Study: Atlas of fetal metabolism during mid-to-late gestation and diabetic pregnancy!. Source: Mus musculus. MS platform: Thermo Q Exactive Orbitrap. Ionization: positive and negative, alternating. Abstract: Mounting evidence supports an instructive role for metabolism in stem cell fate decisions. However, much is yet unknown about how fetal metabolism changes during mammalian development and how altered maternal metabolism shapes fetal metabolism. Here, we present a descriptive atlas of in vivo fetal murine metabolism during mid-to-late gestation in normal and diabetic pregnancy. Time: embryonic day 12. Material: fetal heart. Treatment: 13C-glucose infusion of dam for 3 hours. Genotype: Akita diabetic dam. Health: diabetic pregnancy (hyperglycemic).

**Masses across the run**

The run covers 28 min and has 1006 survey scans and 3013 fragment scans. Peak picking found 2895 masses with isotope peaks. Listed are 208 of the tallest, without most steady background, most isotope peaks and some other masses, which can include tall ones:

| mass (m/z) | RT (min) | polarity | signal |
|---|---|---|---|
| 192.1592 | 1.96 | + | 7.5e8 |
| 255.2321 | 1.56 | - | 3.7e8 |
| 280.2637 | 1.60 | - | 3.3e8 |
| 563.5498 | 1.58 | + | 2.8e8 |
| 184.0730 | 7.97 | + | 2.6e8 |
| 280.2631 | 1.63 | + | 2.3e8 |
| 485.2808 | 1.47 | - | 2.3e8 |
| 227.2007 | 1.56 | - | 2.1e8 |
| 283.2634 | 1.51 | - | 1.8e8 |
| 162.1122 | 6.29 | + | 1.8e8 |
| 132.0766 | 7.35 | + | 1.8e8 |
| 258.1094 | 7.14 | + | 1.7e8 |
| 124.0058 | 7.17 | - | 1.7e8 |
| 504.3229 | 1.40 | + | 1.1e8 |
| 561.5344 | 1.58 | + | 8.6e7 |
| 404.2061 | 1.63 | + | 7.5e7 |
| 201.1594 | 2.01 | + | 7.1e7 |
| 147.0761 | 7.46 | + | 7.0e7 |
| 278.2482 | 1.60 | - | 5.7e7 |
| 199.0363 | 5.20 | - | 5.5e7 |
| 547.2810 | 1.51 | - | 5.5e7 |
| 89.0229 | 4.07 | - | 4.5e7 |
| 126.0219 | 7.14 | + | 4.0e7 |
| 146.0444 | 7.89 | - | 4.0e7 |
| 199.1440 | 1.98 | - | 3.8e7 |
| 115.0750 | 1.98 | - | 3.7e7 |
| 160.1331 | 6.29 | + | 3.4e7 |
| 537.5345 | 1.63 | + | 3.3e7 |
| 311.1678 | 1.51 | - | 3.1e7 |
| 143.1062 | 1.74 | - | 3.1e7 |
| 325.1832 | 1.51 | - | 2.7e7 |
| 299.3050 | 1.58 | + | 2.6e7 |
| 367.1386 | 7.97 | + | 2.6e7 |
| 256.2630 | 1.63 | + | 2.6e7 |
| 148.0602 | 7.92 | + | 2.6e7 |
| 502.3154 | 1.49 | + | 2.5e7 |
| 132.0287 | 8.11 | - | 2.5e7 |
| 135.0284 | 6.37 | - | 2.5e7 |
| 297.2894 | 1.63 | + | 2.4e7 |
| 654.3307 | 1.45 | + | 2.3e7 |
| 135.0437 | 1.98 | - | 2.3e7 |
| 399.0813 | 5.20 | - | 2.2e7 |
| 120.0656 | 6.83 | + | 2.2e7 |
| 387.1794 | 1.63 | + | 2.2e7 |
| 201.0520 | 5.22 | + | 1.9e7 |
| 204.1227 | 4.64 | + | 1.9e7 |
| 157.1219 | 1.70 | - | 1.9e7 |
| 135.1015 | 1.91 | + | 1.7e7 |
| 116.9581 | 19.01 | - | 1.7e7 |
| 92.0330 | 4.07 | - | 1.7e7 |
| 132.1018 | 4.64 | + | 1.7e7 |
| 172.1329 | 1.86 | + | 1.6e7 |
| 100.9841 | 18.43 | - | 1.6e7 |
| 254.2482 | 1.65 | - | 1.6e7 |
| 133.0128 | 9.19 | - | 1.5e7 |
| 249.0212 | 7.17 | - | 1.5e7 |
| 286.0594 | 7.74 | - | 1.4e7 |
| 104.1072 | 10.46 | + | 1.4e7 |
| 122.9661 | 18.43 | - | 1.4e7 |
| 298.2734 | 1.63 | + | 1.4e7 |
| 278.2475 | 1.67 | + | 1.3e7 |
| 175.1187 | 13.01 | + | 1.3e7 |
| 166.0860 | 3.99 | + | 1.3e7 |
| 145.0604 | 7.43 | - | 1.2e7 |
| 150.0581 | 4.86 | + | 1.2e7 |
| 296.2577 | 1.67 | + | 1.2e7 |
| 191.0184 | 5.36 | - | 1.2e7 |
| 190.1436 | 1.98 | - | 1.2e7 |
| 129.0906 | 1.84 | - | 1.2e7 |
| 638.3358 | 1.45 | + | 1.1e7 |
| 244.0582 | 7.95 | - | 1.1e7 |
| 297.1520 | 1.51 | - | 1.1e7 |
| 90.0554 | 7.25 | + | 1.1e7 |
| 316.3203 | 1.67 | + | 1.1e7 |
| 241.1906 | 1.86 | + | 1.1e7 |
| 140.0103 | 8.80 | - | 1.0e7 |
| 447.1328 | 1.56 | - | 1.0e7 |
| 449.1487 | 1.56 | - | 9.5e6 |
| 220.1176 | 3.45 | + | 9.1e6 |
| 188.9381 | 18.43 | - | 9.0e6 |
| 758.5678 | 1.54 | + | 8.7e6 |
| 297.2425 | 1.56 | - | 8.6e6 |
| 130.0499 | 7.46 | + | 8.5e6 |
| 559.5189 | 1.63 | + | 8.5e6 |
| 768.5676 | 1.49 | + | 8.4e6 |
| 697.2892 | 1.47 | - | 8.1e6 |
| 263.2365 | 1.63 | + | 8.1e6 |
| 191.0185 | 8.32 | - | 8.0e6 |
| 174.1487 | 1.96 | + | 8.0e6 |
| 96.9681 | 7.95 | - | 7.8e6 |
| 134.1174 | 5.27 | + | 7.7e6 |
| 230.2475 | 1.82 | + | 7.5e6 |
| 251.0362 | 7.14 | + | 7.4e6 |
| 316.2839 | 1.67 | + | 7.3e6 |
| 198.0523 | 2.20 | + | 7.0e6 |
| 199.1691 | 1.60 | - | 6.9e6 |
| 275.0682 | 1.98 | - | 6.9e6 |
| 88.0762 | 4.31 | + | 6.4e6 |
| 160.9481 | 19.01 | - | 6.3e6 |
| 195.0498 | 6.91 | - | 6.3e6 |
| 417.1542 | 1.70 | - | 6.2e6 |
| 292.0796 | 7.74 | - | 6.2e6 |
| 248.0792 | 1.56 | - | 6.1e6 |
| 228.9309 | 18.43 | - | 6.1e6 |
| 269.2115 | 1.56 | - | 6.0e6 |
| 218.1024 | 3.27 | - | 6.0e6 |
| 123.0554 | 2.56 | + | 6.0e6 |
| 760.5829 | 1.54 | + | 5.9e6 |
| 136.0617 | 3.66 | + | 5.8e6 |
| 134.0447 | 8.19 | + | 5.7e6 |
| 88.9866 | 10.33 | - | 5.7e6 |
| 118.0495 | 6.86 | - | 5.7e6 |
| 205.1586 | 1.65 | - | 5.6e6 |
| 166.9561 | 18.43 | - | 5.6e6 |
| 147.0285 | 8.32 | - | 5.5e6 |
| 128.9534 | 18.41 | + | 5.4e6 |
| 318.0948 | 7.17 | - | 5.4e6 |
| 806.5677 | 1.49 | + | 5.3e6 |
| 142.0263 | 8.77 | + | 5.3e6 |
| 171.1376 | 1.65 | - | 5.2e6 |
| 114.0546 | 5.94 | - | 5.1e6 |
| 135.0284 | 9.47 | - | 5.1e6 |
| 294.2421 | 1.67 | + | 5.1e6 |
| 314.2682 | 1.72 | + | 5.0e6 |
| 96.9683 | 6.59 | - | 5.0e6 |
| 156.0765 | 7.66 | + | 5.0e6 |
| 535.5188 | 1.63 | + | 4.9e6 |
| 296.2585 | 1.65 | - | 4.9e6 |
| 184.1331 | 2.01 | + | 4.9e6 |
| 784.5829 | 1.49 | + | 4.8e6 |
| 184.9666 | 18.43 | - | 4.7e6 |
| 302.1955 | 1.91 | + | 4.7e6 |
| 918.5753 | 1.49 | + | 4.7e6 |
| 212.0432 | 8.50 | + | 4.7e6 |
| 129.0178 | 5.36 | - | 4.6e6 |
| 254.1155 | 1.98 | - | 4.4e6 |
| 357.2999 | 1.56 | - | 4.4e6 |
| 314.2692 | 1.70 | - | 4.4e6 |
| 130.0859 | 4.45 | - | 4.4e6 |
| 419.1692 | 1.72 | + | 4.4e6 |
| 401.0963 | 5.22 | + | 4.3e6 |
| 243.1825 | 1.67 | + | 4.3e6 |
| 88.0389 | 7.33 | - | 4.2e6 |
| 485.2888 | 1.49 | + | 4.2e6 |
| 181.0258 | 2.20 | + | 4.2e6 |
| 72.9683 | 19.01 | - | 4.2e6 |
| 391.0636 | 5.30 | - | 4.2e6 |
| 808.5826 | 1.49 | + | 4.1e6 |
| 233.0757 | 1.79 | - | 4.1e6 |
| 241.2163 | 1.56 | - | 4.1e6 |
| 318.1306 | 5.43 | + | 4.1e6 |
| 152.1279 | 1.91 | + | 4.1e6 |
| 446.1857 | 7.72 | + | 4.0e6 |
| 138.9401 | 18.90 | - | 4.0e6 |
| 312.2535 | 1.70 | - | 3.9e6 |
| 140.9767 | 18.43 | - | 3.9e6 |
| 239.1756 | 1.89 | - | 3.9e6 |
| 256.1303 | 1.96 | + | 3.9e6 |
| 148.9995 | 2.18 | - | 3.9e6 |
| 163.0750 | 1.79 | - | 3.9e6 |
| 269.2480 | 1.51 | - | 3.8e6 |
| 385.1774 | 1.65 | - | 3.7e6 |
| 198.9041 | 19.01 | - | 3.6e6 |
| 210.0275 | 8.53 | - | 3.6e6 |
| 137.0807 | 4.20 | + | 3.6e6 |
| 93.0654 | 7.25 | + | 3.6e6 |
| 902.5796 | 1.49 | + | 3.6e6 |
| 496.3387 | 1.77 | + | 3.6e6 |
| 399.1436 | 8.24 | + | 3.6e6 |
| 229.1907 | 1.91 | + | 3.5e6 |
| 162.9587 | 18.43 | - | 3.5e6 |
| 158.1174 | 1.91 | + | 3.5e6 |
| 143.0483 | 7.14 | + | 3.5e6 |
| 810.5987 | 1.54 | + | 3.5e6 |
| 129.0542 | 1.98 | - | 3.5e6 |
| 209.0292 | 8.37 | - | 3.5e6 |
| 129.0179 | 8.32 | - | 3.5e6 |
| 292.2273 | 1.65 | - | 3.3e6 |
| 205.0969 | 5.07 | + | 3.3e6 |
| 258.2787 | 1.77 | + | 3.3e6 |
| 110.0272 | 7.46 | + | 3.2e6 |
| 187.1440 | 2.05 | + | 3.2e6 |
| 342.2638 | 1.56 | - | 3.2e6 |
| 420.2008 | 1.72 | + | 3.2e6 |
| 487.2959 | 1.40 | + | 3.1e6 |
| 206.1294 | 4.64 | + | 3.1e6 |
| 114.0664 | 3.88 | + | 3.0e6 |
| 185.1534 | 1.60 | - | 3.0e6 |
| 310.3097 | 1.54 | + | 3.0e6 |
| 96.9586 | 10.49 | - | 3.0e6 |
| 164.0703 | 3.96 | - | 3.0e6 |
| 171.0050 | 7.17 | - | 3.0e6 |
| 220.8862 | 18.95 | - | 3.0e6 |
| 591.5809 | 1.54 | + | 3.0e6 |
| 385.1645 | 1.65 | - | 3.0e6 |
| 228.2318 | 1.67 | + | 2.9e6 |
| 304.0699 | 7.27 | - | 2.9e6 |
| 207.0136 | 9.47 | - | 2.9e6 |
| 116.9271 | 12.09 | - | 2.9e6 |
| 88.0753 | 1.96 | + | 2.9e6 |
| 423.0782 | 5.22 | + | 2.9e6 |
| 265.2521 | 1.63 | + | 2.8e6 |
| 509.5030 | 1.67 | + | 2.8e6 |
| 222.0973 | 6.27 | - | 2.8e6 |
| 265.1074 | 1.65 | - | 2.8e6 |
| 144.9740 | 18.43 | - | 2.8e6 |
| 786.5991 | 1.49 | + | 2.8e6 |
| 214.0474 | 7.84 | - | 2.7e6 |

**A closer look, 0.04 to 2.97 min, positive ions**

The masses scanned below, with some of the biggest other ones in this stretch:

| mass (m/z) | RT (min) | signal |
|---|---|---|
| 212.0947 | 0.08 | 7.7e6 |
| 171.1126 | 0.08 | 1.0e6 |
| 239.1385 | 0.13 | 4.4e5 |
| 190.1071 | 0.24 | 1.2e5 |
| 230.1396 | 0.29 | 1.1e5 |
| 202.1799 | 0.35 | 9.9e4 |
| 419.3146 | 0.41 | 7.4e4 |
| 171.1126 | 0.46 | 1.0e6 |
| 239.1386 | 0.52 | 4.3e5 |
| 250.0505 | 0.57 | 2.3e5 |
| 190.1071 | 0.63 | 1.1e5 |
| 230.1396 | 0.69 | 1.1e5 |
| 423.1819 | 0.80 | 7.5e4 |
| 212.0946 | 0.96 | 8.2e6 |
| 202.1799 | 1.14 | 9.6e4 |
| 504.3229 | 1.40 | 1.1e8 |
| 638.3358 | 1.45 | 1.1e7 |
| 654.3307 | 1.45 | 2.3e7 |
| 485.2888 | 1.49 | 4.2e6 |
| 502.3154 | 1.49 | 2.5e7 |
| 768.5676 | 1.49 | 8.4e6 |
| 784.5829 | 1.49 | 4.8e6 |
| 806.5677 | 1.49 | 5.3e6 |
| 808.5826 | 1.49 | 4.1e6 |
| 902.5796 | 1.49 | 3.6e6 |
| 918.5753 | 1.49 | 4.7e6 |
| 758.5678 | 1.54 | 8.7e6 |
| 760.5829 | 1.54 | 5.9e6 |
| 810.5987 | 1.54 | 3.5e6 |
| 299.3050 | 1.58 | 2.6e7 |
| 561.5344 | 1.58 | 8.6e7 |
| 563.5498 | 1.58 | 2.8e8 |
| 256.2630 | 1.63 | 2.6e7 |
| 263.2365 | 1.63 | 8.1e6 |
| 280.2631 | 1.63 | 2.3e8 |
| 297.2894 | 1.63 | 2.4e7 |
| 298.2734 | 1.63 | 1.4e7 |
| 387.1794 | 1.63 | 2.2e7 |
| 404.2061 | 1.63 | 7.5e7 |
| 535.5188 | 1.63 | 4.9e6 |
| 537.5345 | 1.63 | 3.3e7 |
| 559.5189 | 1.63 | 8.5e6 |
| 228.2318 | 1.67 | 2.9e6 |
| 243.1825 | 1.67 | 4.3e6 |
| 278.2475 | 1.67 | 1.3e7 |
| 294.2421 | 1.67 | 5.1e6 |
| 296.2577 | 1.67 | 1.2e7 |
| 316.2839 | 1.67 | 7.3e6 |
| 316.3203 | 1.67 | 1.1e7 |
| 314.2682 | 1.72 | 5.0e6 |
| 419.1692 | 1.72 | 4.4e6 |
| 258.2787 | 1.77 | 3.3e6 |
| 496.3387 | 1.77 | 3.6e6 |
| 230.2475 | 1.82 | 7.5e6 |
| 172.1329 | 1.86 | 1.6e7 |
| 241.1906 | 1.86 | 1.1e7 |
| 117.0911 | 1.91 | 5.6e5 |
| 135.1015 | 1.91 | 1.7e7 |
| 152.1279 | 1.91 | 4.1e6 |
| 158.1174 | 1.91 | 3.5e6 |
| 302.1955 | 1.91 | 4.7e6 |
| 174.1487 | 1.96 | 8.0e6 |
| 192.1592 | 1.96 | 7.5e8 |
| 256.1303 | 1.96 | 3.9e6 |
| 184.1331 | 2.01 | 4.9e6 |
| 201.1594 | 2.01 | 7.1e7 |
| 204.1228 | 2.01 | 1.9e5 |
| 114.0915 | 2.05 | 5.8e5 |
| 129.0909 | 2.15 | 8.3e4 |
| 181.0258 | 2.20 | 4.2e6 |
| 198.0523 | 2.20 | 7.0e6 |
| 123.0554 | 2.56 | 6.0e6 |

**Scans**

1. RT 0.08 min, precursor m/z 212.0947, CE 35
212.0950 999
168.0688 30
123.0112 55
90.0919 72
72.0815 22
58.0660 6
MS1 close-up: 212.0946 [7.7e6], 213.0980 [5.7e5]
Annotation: The ion is C7H18NO4S+. Class: Organic sulfonic acids and derivatives.

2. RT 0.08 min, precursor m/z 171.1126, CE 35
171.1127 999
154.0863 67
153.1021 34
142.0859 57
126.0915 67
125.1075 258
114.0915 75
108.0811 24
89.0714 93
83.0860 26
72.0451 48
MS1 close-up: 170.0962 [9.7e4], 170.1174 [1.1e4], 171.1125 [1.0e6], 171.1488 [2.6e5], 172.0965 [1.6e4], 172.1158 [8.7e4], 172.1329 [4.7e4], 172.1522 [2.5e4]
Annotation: The ion is C8H15N2O2+.
Structure candidates for C8H14N2O2 [M+H]+, most likely first: 1,5-diazecane-2,6-dione, O=C1CCCCNC(=O)CCN1, p=0.10; none of these, p=0.90

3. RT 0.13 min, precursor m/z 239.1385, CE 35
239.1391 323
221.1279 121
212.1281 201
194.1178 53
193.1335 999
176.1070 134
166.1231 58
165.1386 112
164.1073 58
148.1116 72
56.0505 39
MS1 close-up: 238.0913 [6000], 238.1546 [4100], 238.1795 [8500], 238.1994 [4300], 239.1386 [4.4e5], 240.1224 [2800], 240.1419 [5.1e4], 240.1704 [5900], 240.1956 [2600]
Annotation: The ion is C12H19N2O3+. Class: Carboxylic acids and derivatives.
Structure candidates for C12H18N2O3 [M+H]+, most likely first: O=C(O)C1C2CNCC(C2)C2CCCC(=O)N21, p=0.04; 2-amino-6-(2-formyl-5-methylpyrrol-1-yl)hexanoic acid, Cc1ccc(C=O)n1CCCCC(N)C(=O)O (in silico), p=0.04; O=C(O)C1CC2(CN1)CC1(CCCC1)NC2=O, p=0.03; none of these, p=0.89

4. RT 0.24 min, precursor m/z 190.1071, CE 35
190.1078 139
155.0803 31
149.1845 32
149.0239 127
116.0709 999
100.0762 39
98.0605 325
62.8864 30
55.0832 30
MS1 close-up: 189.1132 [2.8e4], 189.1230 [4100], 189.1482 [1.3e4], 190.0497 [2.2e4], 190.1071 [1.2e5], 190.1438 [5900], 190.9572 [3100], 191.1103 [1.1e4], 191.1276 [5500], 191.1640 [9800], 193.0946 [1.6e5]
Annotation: The ion is C8H16NO4+. Class: Carboxylic acids and derivatives.

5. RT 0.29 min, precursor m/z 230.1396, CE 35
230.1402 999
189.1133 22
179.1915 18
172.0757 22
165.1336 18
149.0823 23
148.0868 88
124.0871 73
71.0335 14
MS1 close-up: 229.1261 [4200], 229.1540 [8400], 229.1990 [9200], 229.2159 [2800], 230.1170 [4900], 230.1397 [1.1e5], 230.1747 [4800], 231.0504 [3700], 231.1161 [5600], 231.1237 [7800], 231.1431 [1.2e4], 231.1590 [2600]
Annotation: The ion is C12H16N5+. Class: Diazines.

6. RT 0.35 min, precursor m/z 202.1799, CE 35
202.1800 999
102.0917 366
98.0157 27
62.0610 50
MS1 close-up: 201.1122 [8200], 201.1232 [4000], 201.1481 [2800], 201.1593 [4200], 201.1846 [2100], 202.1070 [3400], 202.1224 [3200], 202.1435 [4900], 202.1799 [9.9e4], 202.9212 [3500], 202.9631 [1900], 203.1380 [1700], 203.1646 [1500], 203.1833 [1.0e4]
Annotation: The ion is C11H24NO2+.
Structure candidates for C11H23NO2 [M+H]+, most likely first: 4-Hydroxy-1-(2-hydroxyethyl)-2,2,6,6-tetramethylpiperidine, CC1(C)CC(O)CC(C)(C)N1CCO, p=0.23; none of these, p=0.77

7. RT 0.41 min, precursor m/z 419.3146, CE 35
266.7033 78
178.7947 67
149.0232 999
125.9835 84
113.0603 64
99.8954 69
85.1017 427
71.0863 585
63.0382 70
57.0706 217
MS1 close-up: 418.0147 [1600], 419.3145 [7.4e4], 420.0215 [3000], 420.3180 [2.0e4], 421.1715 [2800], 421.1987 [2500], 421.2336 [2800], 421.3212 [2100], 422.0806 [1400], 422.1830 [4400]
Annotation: The ion is C26H43O4+. Class: Benzene and substituted derivatives.

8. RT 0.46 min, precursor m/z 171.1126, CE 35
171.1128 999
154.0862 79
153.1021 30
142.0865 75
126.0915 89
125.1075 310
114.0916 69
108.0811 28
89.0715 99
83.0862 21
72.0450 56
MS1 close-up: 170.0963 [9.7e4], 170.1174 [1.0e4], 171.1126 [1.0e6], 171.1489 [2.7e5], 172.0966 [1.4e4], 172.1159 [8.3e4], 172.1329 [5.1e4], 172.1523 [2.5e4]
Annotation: The ion is C8H15N2O2+.
Structure candidates for C8H14N2O2 [M+H]+, most likely first: 1,5-diazecane-2,6-dione, O=C1CCCCNC(=O)CCN1, p=0.10; none of these, p=0.90

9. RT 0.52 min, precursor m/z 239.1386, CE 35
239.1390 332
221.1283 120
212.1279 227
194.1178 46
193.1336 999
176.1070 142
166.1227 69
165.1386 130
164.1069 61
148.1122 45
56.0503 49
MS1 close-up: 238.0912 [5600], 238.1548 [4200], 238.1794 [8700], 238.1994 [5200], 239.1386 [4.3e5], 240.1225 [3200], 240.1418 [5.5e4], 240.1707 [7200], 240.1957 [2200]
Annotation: The ion is C12H19N2O3+. Class: Carboxylic acids and derivatives.
Structure candidates for C12H18N2O3 [M+H]+, most likely first: O=C(O)C1C2CNCC(C2)C2CCCC(=O)N21, p=0.04; 2-amino-6-(2-formyl-5-methylpyrrol-1-yl)hexanoic acid, Cc1ccc(C=O)n1CCCCC(N)C(=O)O (in silico), p=0.04; O=C(O)C1CC2(CN1)CC1(CCCC1)NC2=O, p=0.03; none of these, p=0.89

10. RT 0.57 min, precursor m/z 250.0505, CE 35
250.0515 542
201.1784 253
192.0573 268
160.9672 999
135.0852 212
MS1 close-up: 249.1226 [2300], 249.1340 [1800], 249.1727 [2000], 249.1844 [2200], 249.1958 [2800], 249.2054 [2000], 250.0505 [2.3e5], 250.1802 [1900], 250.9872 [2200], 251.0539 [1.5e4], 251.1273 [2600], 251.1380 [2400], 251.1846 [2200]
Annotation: The ion is C7H17KNO4S+. This ion alone may not settle the call.

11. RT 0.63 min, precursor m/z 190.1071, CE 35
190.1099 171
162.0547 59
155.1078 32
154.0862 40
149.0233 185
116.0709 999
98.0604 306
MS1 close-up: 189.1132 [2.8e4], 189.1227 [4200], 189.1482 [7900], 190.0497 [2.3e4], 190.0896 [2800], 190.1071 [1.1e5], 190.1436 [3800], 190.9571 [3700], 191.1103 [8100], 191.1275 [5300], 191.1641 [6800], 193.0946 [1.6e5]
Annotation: The ion is C8H16NO4+. Class: Carboxylic acids and derivatives.

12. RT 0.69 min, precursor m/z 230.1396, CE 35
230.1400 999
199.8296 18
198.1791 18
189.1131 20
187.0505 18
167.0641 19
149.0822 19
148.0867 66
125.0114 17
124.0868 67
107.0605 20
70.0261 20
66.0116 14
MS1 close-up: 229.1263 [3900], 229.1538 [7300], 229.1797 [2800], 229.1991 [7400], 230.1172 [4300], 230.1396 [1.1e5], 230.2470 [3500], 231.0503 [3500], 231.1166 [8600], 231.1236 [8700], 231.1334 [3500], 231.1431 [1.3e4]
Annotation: The ion is C12H16N5+. Class: Diazines.

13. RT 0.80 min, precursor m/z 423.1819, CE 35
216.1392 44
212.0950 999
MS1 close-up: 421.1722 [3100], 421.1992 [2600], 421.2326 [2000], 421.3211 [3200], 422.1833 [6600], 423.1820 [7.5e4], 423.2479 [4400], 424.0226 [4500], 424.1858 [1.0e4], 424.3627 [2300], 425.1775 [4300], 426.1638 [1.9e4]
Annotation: The ion is C14H35N2O8S2+. This ion alone may not settle the call.

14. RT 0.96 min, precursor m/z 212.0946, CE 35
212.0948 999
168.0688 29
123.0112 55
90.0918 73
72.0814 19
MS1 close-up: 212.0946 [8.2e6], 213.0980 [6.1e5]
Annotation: The ion is C7H18NO4S+. Class: Organic sulfonic acids and derivatives.

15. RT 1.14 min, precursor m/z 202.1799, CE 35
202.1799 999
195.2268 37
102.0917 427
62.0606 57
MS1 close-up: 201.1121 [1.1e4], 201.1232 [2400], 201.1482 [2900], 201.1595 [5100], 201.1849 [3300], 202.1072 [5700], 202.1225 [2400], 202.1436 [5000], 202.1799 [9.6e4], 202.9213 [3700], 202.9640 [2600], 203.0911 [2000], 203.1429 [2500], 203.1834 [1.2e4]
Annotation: The ion is C11H24NO2+.
Structure candidates for C11H23NO2 [M+H]+, most likely first: 4-Hydroxy-1-(2-hydroxyethyl)-2,2,6,6-tetramethylpiperidine, CC1(C)CC(O)CC(C)(C)N1CCO, p=0.24; none of these, p=0.76

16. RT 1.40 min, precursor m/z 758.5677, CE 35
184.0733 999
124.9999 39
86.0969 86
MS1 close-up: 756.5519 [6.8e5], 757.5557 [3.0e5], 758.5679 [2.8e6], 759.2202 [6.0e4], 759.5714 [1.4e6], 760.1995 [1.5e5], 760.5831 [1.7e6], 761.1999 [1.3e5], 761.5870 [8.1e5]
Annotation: phosphatidylcholine; PC 34:2; C42H80NO8P; [M+H]+. Sum composition; the individual chains are not resolved.

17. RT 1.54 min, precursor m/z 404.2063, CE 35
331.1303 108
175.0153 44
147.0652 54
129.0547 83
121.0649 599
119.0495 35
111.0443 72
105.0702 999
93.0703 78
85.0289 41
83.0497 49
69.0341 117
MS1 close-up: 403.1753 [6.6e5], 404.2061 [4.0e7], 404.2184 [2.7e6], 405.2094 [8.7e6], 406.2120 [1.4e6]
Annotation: Ion C22H30NO6+, likely [M+NH4]+ of C22H26O6; structure open.
Structure candidates for C22H26O6 [M+NH4]+, most likely first: Cc1ccc(C2OC3COC(c4ccc(C)cc4)OC3C(C(O)CO)O2)cc1, p=0.47; Cc1ccc(C2OCC(C(O)C(O)C3COC(c4ccc(C)cc4)O3)O2)cc1, p=0.09; Cc1ccccc1C1OC2COC(c3ccccc3C)OC2C(C(O)CO)O1, p=0.04; Cc1ccc(C2OCC(C3OC(c4ccc(C)cc4)OC3C(O)CO)O2)cc1, p=0.03; none of these, p=0.37

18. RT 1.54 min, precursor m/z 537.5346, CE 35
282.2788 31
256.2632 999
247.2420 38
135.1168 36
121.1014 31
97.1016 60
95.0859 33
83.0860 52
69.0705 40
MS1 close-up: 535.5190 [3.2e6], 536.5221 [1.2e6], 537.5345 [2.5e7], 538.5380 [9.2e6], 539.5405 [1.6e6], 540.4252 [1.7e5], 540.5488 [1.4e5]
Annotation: The ion is C34H69N2O2+. Class: Fatty Acyls.

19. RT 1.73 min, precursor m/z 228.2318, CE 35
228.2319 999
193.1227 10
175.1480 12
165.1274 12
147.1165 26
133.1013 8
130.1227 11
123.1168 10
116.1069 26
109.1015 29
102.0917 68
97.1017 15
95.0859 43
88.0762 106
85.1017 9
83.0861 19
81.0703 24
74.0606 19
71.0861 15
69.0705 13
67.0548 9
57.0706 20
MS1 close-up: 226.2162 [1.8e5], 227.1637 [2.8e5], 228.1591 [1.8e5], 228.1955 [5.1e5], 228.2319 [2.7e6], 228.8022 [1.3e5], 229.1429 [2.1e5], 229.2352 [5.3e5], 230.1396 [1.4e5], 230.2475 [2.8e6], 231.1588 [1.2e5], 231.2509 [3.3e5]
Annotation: [M+H]+ of C14H29NO; probably Tetradecanamide, CCCCCCCCCCCCCC(N)=O or a near isomer. Class: Fatty Acyls.

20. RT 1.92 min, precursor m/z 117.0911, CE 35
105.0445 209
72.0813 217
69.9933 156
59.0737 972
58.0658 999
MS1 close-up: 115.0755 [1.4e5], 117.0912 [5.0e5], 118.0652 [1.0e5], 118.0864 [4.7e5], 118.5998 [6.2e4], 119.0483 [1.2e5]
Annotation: Tentative composition C6H13O2+. Some main peaks are unassigned, so the spectrum may be mixed.

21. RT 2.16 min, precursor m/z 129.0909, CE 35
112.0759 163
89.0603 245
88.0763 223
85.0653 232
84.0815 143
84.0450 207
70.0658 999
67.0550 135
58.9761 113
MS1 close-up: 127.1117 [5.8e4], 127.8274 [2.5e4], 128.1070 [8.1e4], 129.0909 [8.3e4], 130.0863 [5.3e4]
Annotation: Small ions: 89.0603 C4H9O2+, 88.0763 C4H10NO+, 85.0653 C5H9O+, 84.0450 C4H6NO+, 70.0658 C4H8N+. No formula scored well. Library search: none.

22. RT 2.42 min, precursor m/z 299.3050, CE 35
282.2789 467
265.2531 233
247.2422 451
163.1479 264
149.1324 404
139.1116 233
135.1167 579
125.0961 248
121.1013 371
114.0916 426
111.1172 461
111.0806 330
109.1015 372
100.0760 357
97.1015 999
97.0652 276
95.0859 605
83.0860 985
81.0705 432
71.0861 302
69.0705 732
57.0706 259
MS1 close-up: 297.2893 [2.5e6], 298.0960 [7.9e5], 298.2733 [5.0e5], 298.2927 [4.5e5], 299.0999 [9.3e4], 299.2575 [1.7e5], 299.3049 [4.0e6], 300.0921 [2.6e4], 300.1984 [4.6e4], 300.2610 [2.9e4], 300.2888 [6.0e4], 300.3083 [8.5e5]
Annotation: Tentative composition C18H39N2O+.
Structure candidates for C18H38N2O [M+H]+, most likely first: 12-aminooctadecanamide, CCCCCCC(N)CCCCCCCCCCC(N)=O, p=0.15; none of these, p=0.85

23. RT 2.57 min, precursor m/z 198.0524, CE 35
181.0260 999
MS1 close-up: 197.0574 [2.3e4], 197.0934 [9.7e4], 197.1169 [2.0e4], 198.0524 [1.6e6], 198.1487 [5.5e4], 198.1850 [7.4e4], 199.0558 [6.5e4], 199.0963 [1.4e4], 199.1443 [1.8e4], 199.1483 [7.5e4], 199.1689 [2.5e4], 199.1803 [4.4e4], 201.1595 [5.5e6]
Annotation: The ion is C5H13NO5P+. Class: Organic phosphoric acids and derivatives.
Structure candidates for C5H9O5P [M+NH4]+, most likely first: O=P12OCC(CO)(CO1)CO2, p=0.27; none of these, p=0.73

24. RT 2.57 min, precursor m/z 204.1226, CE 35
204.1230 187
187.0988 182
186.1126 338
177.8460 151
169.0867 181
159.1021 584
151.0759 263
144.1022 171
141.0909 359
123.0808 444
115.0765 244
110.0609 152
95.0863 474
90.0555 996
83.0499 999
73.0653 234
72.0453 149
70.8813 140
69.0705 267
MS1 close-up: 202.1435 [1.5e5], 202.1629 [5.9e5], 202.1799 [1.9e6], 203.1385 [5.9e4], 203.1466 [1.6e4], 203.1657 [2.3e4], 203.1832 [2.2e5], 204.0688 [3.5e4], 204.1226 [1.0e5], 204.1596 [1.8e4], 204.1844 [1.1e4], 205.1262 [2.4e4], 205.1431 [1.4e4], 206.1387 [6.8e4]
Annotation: The ion is C9H18NO4+. Class: Carboxylic acids and derivatives.

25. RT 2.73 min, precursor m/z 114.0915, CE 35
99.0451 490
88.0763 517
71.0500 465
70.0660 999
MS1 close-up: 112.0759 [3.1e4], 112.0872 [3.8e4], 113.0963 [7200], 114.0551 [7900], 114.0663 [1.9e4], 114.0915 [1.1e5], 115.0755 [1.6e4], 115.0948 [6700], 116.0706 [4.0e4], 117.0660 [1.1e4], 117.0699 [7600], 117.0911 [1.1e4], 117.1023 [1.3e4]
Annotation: The ion is C6H12NO+.
Structure candidates for C6H11NO [M+H]+, most likely first: 2,4,5-trimethyl-2,5-dihydro-1,3-oxazole, CC1=NC(C)OC1C, p=0.11; N-(2-ethenoxyethyl)ethanimine, C=COCCN=CC, p=0.03; none of these, p=0.86

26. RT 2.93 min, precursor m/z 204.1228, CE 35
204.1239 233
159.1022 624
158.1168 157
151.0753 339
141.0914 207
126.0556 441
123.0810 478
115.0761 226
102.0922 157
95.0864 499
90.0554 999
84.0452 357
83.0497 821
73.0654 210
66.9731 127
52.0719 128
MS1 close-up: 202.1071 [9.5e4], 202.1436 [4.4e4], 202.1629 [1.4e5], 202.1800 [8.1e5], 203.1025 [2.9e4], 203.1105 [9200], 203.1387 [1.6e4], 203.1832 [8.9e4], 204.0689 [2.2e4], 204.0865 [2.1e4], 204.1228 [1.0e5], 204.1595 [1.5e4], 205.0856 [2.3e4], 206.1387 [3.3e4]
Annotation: The ion is C9H18NO4+. Class: Carboxylic acids and derivatives.

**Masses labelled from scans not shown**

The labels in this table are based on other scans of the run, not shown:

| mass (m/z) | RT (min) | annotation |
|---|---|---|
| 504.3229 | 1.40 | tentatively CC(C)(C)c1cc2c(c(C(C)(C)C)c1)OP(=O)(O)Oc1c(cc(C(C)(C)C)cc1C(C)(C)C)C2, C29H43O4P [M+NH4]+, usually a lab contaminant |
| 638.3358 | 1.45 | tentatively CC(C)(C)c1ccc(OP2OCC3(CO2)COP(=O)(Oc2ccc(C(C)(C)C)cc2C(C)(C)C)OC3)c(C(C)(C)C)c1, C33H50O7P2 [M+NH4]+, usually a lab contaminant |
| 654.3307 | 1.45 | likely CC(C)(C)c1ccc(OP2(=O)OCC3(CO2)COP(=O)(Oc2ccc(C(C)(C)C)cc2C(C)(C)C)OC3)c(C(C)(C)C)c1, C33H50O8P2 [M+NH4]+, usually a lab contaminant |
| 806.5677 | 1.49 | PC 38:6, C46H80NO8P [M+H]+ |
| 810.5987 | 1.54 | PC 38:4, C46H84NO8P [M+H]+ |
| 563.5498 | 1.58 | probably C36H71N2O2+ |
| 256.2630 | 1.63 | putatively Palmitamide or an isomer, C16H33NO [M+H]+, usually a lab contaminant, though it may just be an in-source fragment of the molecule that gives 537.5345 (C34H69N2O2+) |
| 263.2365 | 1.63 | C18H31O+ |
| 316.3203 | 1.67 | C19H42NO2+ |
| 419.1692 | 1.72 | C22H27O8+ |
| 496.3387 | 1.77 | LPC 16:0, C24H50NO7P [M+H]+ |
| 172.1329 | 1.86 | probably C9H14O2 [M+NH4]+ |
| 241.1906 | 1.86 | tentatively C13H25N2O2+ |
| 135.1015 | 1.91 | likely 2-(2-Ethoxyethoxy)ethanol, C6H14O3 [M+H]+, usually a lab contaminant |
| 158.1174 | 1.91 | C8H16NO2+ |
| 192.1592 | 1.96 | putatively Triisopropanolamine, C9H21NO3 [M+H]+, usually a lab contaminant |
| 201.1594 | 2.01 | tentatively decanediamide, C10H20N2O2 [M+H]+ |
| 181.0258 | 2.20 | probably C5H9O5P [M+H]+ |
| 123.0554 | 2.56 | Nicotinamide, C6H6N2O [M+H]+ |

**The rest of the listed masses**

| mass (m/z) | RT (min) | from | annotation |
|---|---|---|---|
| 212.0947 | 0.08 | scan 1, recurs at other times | C7H18NO4S+ (perhaps background, or a peak's tail) |
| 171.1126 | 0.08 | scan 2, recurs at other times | C8H15N2O2+ (perhaps background, or a peak's tail) |
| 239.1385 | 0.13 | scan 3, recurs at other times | C12H19N2O3+ (perhaps background, or a peak's tail) |
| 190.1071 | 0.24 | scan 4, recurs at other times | C8H16NO4+ (perhaps background, or a peak's tail) |
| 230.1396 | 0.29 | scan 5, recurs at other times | C12H16N5+ (perhaps background, or a peak's tail) |
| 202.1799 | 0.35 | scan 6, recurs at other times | C11H24NO2+ (perhaps background, or a peak's tail) |
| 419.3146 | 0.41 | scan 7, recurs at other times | C26H43O4+ (perhaps background, or a peak's tail) |
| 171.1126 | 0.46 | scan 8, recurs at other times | C8H15N2O2+ (perhaps background, or a peak's tail) |
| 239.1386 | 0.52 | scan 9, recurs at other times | C12H19N2O3+ (perhaps background, or a peak's tail) |
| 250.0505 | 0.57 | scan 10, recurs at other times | probably C7H17KNO4S+ (perhaps background, or a peak's tail) |
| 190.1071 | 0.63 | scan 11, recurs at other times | C8H16NO4+ (perhaps background, or a peak's tail) |
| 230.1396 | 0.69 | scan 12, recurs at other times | C12H16N5+ (perhaps background, or a peak's tail) |
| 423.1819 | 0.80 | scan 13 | probably C14H35N2O8S2+ |
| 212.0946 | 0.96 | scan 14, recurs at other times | C7H18NO4S+ (perhaps background, or a peak's tail) |
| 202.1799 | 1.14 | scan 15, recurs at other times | C11H24NO2+ (perhaps background, or a peak's tail) |
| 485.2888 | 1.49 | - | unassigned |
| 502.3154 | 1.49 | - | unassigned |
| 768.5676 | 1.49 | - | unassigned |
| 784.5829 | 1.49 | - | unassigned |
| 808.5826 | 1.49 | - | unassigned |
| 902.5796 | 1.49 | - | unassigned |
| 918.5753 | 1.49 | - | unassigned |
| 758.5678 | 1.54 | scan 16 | PC 34:2, C42H80NO8P [M+H]+ |
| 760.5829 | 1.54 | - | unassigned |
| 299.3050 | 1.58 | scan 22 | tentatively C18H39N2O+ |
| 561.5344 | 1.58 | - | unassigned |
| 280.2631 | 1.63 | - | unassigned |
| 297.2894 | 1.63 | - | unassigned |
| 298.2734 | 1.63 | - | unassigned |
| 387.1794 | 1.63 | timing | probably [M+H]+ of the molecule that gives 404.2061 (C22H26O6) |
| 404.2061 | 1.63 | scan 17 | probably C22H26O6 [M+NH4]+ |
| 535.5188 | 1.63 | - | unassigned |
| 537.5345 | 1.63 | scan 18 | C34H69N2O2+ |
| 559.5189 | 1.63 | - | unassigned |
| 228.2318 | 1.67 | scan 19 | likely Tetradecanamide or an isomer, C14H29NO [M+H]+, usually a lab contaminant |
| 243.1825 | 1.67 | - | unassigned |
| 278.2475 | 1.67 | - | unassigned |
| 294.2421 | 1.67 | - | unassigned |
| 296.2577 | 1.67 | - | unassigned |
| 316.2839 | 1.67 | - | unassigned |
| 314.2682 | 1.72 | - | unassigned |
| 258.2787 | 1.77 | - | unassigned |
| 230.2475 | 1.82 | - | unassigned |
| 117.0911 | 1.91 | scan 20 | tentatively C6H13O2+ (the spectrum may be mixed) |
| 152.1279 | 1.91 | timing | probably [M+NH4]+ of the molecule that gives 135.1015 (likely 2-(2-Ethoxyethoxy)ethanol), usually a lab contaminant |
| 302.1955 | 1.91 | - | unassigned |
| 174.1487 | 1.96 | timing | probably [M+H-H2O]+ of the molecule that gives 192.1592 (putatively Triisopropanolamine), usually a lab contaminant |
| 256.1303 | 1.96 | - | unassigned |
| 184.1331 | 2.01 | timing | probably [M+H-NH3]+ of the molecule that gives 201.1594 (tentatively decanediamide) |
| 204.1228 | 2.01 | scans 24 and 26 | C9H18NO4+ |
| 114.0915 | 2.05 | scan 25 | C6H12NO+ |
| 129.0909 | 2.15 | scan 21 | unassigned |
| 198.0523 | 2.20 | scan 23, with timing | probably [M+NH4]+ of the molecule that gives 181.0258 (C5H9O5P) |

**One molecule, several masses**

- At 1.63 min, 2 masses probably come from one molecule, C22H26O6: 404.2061 [M+NH4]+ and 387.1794 [M+H]+.
- At 1.91 min, 2 masses probably come from one molecule, likely 2-(2-Ethoxyethoxy)ethanol (C6H14O3), usually a lab contaminant: 135.1015 [M+H]+ and 152.1279 [M+NH4]+.
- At 1.96 min, 2 masses probably come from one molecule, putatively Triisopropanolamine (C9H21NO3), usually a lab contaminant: 192.1592 [M+H]+ and 174.1487 [M+H-H2O]+.
- At 2.01 min, 2 masses probably come from one molecule, tentatively decanediamide (C10H20N2O2): 201.1594 [M+H]+ and 184.1331 [M+H-NH3]+.
- At 2.20 min, 2 masses probably come from one molecule, C5H9O5P: 181.0258 [M+H]+ and 198.0523 [M+NH4]+.